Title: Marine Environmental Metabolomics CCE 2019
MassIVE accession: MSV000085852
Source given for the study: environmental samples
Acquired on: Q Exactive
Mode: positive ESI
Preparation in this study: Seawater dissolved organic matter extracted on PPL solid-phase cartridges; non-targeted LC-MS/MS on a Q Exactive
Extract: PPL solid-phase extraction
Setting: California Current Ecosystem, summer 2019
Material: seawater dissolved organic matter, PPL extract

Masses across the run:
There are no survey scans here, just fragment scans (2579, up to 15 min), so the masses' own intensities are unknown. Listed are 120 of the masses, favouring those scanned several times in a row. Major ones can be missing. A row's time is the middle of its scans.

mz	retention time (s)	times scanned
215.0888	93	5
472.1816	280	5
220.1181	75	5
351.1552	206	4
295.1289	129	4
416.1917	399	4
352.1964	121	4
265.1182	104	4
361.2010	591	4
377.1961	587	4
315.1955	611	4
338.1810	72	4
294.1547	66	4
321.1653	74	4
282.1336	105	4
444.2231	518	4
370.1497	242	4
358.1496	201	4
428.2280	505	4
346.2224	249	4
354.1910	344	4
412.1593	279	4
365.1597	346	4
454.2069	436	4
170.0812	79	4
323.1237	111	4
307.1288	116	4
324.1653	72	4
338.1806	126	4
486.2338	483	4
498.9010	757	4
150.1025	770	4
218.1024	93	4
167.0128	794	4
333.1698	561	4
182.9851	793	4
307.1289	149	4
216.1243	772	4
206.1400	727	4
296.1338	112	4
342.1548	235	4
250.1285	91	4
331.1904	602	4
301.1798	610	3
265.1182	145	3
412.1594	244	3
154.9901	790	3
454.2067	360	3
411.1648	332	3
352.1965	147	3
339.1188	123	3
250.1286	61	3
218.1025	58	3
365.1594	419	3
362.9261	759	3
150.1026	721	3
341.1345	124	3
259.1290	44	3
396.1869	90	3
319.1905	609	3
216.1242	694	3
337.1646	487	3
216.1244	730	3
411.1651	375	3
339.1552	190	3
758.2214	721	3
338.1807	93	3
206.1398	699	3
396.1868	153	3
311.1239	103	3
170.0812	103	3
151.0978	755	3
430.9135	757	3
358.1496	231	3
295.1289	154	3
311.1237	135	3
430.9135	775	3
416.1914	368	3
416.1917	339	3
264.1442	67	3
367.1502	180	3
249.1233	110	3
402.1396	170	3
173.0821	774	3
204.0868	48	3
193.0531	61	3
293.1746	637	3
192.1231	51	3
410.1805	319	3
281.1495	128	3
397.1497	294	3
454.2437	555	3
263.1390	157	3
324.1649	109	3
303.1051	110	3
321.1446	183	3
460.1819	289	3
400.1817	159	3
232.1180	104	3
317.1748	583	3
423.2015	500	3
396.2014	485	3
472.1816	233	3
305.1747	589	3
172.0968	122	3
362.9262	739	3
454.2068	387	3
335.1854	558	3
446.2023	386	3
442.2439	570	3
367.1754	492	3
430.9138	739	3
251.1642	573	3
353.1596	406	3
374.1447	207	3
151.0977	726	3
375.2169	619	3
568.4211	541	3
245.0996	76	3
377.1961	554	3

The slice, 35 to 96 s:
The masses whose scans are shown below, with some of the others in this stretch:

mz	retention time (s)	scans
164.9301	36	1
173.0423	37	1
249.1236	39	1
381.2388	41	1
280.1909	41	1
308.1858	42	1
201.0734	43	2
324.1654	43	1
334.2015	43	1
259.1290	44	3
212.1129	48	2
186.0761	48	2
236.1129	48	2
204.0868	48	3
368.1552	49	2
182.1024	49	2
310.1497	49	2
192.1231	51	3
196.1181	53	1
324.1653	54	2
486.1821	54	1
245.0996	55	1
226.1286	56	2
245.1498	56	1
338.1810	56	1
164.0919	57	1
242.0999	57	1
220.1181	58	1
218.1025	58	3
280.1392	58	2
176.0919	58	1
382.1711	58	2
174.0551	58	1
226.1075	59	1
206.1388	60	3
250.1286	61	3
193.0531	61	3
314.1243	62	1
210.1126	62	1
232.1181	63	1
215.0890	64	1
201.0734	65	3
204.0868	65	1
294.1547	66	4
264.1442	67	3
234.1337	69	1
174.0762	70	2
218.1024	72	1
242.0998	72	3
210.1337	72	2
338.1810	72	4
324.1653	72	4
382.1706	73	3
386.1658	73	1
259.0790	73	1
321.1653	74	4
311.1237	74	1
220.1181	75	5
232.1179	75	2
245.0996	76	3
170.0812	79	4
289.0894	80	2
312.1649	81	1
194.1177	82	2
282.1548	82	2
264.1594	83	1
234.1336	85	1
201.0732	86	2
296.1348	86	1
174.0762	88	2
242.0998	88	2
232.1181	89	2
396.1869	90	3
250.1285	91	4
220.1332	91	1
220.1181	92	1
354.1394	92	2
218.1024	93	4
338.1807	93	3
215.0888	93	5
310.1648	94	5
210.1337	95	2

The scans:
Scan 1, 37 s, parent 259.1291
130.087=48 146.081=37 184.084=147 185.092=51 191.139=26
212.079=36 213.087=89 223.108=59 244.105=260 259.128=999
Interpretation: Precursor loses 2 H2O to 223.108, C2H6O to 213.087, C5H7NO3 to 130.087. Low-mass fragments fit 146.081 C6H12NO3+, 130.087 C6H12NO2+. No formula scored well. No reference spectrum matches.

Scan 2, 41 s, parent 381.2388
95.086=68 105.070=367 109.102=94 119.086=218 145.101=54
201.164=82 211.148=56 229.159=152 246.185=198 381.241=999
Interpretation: Tentative composition C20H33N2O5+. Another ion of the same compound would help confirm this. (p = 0.65).
Peaks:
- 381.241 C20H33N2O5+ (precursor)
- 246.185 C16H24NO+
- 229.159 C16H21O+
- 201.164 C15H21+
- 119.086 C9H11+
- 109.102 C8H13+
- 105.070 C8H9+
- 95.086 C7H11+

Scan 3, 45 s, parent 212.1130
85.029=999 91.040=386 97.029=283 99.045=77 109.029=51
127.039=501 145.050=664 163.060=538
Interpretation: [M+NH4]+ of C7H14O6; a weak lead is Methyl beta-galactoside, COC1OC(CO)C(O)C(O)C1O or something close to it. (p = 0.51). Class: Organooxygen compounds.
Peaks:
- 163.060 C6H11O5+
- 145.050 C6H9O4+
- 127.039 C6H7O3+
- 109.029 C6H5O2+
- 99.045 C5H7O2+
- 97.029 C5H5O2+
- 91.040 C3H7O3+
- 85.029 C4H5O2+

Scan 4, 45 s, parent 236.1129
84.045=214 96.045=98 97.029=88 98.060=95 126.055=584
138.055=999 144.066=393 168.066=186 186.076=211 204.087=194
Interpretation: Likely Methyl 2-acetamido-2-deoxy-glucopyranoside, COC1OC(CO)C(O)C(O)C1NC(C)=O or a close isomer (C9H17NO6, [M+H]+). (p = 0.78).
Peaks:
- 204.087 C8H14NO5+
- 186.076 C8H12NO4+
- 168.066 C8H10NO3+
- 144.066 C6H10NO3+
- 138.055 C7H8NO2+
- 126.055 C6H8NO2+
- 98.060 C5H8NO+
- 97.029 C5H5O2+
- 96.045 C5H6NO+
- 84.045 C4H6NO+

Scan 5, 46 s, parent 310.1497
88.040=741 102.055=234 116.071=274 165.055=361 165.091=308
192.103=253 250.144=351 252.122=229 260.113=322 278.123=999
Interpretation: C12H24NO8+; most likely C12H23NO8 as [M+H]+. No structure assigned. A better scan would help confirm this. (p = 0.73).
Peaks:
- 260.113 C11H18NO6+
- 192.103 C11H14NO2+
- 165.091 C10H13O2+
- 165.055 C9H9O3+
- 116.071 C5H10NO2+
- 102.055 C4H8NO2+
- 88.040 C3H6NO2+

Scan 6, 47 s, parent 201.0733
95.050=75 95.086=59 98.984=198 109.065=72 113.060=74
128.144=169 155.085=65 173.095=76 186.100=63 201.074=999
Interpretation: Tentative composition C7H14NaO5+. A better scan would help confirm this.

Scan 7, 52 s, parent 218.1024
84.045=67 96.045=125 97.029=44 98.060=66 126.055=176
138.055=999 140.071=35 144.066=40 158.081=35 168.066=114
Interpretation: [M+H-H2O]+ of C9H17NO6; a weak lead is COC1C(CO)OC(O)C(NC(C)=O)C1O or something close to it. (p = 0.50). Class: Organooxygen compounds.
Peaks:
- 168.066 C8H10NO3+
- 144.066 C6H10NO3+
- 138.055 C7H8NO2+
- 126.055 C6H8NO2+
- 98.060 C5H8NO+
- 97.029 C5H5O2+
- 96.045 C5H6NO+
- 84.045 C4H6NO+
Possible structures for C9H17NO6 [M+H-H2O]+ (probability):
- COC1C(CO)OC(O)C(NC(C)=O)C1O (0.16)
- COC1C(O)C(CO)OC(O)C1NC(C)=O (0.16)
- COCC1OC(O)C(NC(C)=O)C(O)C1O (0.09)
- Methyl 2-acetamido-2-deoxy-glucopyranoside, COC1OC(CO)C(O)C(O)C1NC(C)=O (0.07)
- none of these (0.52)

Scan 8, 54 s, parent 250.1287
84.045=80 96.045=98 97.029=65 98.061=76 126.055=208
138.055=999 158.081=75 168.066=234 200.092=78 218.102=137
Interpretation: [M+H]+ of C10H19NO6; a weak lead is COC1OC(CO)C(OC)C(O)C1NC(C)=O or something close to it. (p = 0.50). Class: Organooxygen compounds.
Peaks:
- 218.102 C9H16NO5+
- 200.092 C9H14NO4+
- 168.066 C8H10NO3+
- 158.081 C7H12NO3+
- 138.055 C7H8NO2+
- 126.055 C6H8NO2+
- 98.061 C5H8NO+
- 97.029 C5H5O2+
- 96.045 C5H6NO+
- 84.045 C4H6NO+

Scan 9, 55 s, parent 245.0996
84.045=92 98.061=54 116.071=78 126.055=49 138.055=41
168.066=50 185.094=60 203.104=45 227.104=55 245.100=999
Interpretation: Tentative composition C9H18NaO6+. A better scan would help confirm this.

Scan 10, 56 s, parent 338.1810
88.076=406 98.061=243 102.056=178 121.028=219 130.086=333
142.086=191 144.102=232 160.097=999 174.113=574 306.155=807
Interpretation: Precursor loses CH4O to 306.155. Tentative formulas, best first: C14H28NO8+, score 0.87. Under C14H28NO8+: peaks explained: 306.155 C13H24NO7+, 174.113 C8H16NO3+, 160.097 C7H14NO3+, 121.028 C7H5O2+. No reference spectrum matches.

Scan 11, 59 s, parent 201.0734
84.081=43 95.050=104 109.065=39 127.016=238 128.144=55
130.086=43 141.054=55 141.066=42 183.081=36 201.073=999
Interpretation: Low-mass fragments fit 141.066 C6H9N2O2+. No formula scored well. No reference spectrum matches.

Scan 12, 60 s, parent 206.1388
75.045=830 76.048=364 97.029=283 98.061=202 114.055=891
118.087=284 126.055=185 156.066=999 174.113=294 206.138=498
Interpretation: The ion is C9H20NO4+. (p = 0.91).
Peaks:
- 206.138 C9H20NO4+ (precursor)
- 174.113 C8H16NO3+
- 126.055 C6H8NO2+
- 118.087 C5H12NO2+
- 98.061 C5H8NO+
- 97.029 C5H5O2+
- 75.045 C3H7O2+

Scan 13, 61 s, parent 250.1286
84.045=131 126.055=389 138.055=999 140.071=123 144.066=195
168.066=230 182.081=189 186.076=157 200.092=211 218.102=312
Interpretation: [M+H]+ of C10H19NO6; a weak lead is COC1OC(CO)C(OC)C(O)C1NC(C)=O or something close to it. (p = 0.50). Class: Organooxygen compounds.
Peaks:
- 218.102 C9H16NO5+
- 200.092 C9H14NO4+
- 186.076 C8H12NO4+
- 182.081 C9H12NO3+
- 168.066 C8H10NO3+
- 144.066 C6H10NO3+
- 140.071 C7H10NO2+
- 138.055 C7H8NO2+
- 126.055 C6H8NO2+
- 84.045 C4H6NO+

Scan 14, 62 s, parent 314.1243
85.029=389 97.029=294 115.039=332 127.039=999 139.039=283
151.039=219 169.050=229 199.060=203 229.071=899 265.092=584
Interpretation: Low-mass fragments fit 139.039 C7H7O3+, 127.039 C6H7O3+, 115.039 C5H7O3+, 97.029 C5H5O2+, 85.029 C4H5O2+. No formula scored well. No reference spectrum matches.

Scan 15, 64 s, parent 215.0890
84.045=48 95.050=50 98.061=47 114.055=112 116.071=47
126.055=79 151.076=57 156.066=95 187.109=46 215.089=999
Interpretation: Tentative composition C8H16NaO5+. A better scan would help confirm this.

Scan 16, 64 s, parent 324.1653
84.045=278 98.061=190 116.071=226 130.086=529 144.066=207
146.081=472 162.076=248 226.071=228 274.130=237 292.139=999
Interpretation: Tentative composition C13H26NO8+. (p = 0.69).
Peaks:
- 292.139 C12H22NO7+
- 274.130 C12H20NO6+
- 226.071 C10H12NO5+
- 162.076 C6H12NO4+
- 146.081 C6H12NO3+
- 144.066 C6H10NO3+
- 130.086 C6H12NO2+
- 116.071 C5H10NO2+
- 98.061 C5H8NO+
- 84.045 C4H6NO+

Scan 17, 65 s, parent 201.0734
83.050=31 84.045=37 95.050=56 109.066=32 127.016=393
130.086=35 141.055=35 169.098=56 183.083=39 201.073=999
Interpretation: C7H14NaO5+; most likely C7H14O5 as [M+Na]+. No structure assigned.

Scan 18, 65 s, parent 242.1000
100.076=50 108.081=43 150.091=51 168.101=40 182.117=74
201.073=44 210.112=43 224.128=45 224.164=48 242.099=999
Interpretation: Low-mass fragments fit 100.076 C5H10NO+. No formula scored well. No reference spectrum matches.

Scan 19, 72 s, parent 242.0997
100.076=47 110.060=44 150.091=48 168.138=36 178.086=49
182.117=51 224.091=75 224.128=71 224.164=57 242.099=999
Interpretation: Precursor loses H2O to 224.091. Low-mass fragments fit 100.076 C5H10NO+. No formula scored well. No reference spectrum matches.

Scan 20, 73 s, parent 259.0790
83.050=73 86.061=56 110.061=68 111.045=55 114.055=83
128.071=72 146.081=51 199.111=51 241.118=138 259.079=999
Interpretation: Tentative composition C9H16NaO7+. Another ion of the same compound would help confirm this.

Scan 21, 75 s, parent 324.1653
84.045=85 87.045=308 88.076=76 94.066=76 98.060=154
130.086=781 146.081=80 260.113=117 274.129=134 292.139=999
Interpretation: Precursor loses CH4O to 292.139. Tentative formulas, best first: C13H26NO8+, score 0.89. Under C13H26NO8+: fragments: 292.139 C12H22NO7+, 274.129 C12H20NO6+, 260.113 C11H18NO6+, 87.045 C4H7O2+. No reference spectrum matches.

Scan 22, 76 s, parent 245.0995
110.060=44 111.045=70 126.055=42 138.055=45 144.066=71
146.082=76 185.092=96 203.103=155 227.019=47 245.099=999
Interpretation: Low-mass fragments fit 138.055 C7H8NO2+, 126.055 C6H8NO2+, 110.060 C6H8NO+. No formula scored well. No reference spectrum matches.

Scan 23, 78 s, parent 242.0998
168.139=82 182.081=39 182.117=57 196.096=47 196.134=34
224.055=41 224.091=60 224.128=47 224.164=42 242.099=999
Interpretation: Tentative composition C9H17NNaO5+. A better scan would help confirm this.

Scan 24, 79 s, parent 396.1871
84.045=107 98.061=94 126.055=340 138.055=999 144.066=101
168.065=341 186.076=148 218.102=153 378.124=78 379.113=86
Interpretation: [M+H]+ of C16H29NO10; a weak lead is COC1OC(C)C(OC2OC(CO)C(O)C(OC)C2NC(C)=O)C(O)C1O or something close to it. (p = 0.50). Class: Organooxygen compounds.
Peaks:
- 218.102 C9H16NO5+
- 186.076 C8H12NO4+
- 168.065 C8H10NO3+
- 144.066 C6H10NO3+
- 138.055 C7H8NO2+
- 126.055 C6H8NO2+
- 98.061 C5H8NO+
- 84.045 C4H6NO+

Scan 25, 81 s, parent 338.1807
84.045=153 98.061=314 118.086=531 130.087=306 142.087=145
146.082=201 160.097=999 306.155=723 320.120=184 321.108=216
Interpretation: C14H28NO8+; most likely C14H27NO8 as [M+H]+. No structure assigned. (p = 0.88).
Peaks:
- 306.155 C13H24NO7+
- 160.097 C7H14NO3+
- 146.082 C6H12NO3+
- 142.087 C7H12NO2+
- 130.087 C6H12NO2+
- 118.086 C5H12NO2+
- 98.061 C5H8NO+
- 84.045 C4H6NO+

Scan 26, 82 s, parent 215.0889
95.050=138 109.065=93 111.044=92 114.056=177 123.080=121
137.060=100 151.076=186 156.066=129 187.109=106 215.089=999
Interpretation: Low-mass fragments fit 156.066 C7H10NO3+. No formula scored well. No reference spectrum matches.

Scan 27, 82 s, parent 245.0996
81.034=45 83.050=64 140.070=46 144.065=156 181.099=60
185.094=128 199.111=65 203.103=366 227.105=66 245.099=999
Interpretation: Tentative composition C9H18NaO6+. A better scan would help confirm this.

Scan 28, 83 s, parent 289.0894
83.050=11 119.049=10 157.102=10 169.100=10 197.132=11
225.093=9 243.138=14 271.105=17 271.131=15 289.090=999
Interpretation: The ion is C10H18NaO8+. Another ion of the same compound would help confirm this.

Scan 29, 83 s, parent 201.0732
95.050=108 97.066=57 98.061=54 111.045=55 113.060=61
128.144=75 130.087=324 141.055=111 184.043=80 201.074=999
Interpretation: The ion is C7H14NaO5+. A better scan would help confirm this.

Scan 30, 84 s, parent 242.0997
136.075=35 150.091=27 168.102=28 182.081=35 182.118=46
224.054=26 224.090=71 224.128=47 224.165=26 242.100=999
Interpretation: Tentative composition C9H17NNaO5+. A better scan would help confirm this. (p = 0.80).
Peaks:
- 242.100 C9H17NNaO5+ (precursor)
- 224.090 C9H15NNaO4+
- 182.081 C9H12NO3+
- 168.102 C9H14NO2+
- 150.091 C9H12NO+
- 136.075 C8H10NO+

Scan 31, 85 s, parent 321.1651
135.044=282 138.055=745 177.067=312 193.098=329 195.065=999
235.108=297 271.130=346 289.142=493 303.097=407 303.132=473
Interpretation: C13H25N2O7+; most likely C13H24N2O7 as [M+H]+. No structure assigned. (p = 0.85).
Peaks:
- 303.132 C13H21NO7+•
- 271.130 C12H19N2O5+
- 235.108 C12H15N2O3+
- 195.065 C10H11O4+
- 193.098 C10H13N2O2+
- 138.055 C7H8NO2+
- 135.044 C8H7O2+

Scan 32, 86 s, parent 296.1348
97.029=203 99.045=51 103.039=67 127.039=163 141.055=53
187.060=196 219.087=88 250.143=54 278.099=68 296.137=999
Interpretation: Low-mass fragments fit 103.039 C4H7O3+, 99.045 C5H7O2+. No formula scored well. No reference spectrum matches.

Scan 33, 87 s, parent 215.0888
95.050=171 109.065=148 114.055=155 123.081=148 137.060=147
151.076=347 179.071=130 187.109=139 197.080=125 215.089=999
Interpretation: No formula scored well. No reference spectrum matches.

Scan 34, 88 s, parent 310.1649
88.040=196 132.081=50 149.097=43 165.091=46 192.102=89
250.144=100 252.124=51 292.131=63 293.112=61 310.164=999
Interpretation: Tentative composition C16H24NO5+. (p = 0.75).
Peaks:
- 310.164 C16H24NO5+ (precursor)
- 292.131 C16H20O5+•
- 252.124 C13H18NO4+
- 250.144 C14H20NO3+
- 192.102 C11H14NO2+
- 165.091 C10H13O2+
- 149.097 C10H13O+
- 132.081 C9H10N+
- 88.040 C3H6NO2+

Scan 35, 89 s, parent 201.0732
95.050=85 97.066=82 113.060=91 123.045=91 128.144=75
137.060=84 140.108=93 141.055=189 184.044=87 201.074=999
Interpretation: C7H14NaO5+; most likely C7H14O5 as [M+Na]+. No structure assigned. (p = 0.75).
Peaks:
- 201.074 C7H14NaO5+ (precursor)
- 141.055 C7H9O3+
- 123.045 C7H7O2+
- 113.060 C6H9O2+
- 97.066 C6H9O+
- 95.050 C6H7O+

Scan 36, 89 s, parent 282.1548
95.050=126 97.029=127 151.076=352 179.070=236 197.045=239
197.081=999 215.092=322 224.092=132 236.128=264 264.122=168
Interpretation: Tentative composition C11H24NO7+. (p = 0.76).
Peaks:
- 215.092 C10H15O5+
- 197.081 C10H13O4+
- 179.070 C10H11O3+
- 151.076 C9H11O2+
- 97.029 C5H5O2+
- 95.050 C6H7O+

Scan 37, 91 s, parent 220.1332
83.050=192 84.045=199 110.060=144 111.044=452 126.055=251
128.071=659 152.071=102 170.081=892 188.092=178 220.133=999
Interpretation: C13H18NO2+; most likely C13H17NO2 as [M+H]+. No structure assigned. (p = 0.79).
Peaks:
- 220.133 C13H18NO2+ (precursor)
- 152.071 C8H10NO2+
- 128.071 C6H10NO2+
- 126.055 C6H8NO2+
- 111.044 C6H7O2+
- 110.060 C6H8NO+
- 84.045 C4H6NO+
- 83.050 C5H7O+

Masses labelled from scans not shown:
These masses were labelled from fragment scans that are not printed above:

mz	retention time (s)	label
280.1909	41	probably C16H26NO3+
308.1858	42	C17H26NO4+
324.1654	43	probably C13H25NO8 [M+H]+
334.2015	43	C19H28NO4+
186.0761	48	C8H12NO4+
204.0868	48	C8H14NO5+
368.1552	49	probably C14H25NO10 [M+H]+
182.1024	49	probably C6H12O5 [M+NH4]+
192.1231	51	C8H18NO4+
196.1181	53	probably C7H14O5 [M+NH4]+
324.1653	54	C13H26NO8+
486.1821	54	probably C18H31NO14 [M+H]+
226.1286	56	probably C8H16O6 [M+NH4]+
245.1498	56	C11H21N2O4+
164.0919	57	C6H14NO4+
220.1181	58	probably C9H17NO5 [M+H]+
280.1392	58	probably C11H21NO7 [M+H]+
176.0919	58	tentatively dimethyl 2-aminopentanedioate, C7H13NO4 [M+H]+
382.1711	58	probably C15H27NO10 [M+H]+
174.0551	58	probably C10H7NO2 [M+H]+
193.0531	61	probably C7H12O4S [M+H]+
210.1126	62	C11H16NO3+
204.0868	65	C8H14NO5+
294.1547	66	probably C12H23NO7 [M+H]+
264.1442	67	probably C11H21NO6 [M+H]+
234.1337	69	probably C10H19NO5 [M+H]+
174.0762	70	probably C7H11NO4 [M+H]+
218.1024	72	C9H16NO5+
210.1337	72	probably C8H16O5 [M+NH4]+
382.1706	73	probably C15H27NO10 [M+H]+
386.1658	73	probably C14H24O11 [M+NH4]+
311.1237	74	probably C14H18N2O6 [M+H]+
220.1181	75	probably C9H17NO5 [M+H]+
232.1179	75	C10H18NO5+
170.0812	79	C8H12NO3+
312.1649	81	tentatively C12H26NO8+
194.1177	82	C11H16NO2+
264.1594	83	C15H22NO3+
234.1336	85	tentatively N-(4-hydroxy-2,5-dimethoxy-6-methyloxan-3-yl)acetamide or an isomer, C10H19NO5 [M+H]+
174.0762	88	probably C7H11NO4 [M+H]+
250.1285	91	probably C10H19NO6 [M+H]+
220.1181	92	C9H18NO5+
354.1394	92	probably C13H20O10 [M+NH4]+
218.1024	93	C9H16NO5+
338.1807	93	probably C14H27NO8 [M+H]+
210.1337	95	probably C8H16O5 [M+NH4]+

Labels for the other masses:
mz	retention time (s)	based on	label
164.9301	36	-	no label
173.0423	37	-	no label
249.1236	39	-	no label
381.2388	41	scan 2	tentatively C20H33N2O5+
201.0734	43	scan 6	tentatively C7H14NaO5+
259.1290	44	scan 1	no label
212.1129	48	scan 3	tentatively Methyl beta-galactoside or an isomer, C7H14O6 [M+NH4]+
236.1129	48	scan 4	likely Methyl 2-acetamido-2-deoxy-glucopyranoside or an isomer, C9H17NO6 [M+H]+
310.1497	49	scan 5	probably C12H23NO8 [M+H]+
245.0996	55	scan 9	tentatively C9H18NaO6+
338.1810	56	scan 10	no label
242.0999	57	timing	probably [M+Na]+ of the molecule that gives 220.1181 (C9H17NO5)
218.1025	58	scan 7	tentatively COC1C(CO)OC(O)C(NC(C)=O)C1O or an isomer, C9H17NO6 [M+H-H2O]+
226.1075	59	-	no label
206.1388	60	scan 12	C9H20NO4+
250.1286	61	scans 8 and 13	tentatively COC1OC(CO)C(OC)C(O)C1NC(C)=O or an isomer, C10H19NO6 [M+H]+
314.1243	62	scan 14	no label
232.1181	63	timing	probably [M+H-H2O]+ of the molecule that gives 250.1286 (tentatively COC1OC(CO)C(OC)C(O)C1NC(C)=O or an isomer)
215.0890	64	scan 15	tentatively C8H16NaO5+
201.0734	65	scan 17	probably C7H14O5 [M+Na]+
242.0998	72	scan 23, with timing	probably [M+Na]+ of the molecule that gives 220.1181 (C9H17NO5)
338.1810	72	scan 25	probably C14H27NO8 [M+H]+
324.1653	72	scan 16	tentatively C13H26NO8+
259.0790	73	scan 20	tentatively C9H16NaO7+
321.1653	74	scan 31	probably C13H24N2O7 [M+H]+
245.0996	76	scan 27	tentatively C9H18NaO6+
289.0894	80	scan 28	probably C10H18NaO8+
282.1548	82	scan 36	tentatively C11H24NO7+
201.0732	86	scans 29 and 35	probably C7H14O5 [M+Na]+
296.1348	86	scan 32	no label
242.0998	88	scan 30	tentatively C9H17NNaO5+
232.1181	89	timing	probably [M+H-H2O]+ of the molecule that gives 250.1285 (C10H19NO6)
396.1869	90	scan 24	tentatively COC1OC(C)C(OC2OC(CO)C(O)C(OC)C2NC(C)=O)C(O)C1O or an isomer, C16H29NO10 [M+H]+
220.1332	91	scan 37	probably C13H17NO2 [M+H]+
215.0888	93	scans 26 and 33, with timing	probably [M+Na]+ of the molecule that gives 210.1337 (C8H16O5)
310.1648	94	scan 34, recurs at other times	tentatively C16H24NO5+ (perhaps background, or a peak's tail)

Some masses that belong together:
- At 58 s, 2 masses probably come from one molecule, C9H17NO5: 220.1181 [M+H]+ and 242.0999 [M+Na]+.
- At 61 s, 2 masses probably come from one molecule, tentatively COC1OC(CO)C(OC)C(O)C1NC(C)=O or an isomer (C10H19NO6): 250.1286 [M+H]+ and 232.1181 [M+H-H2O]+.
- At 75 s, 2 masses probably come from one molecule, C9H17NO5: 220.1181 [M+H]+ and 242.0998 [M+Na]+.
- At 91 s, 2 masses probably come from one molecule, C10H19NO6: 250.1285 [M+H]+ and 232.1181 [M+H-H2O]+.
- At 95 s, 2 masses probably come from one molecule, C8H16O5: 210.1337 [M+NH4]+ and 215.0888 [M+Na]+.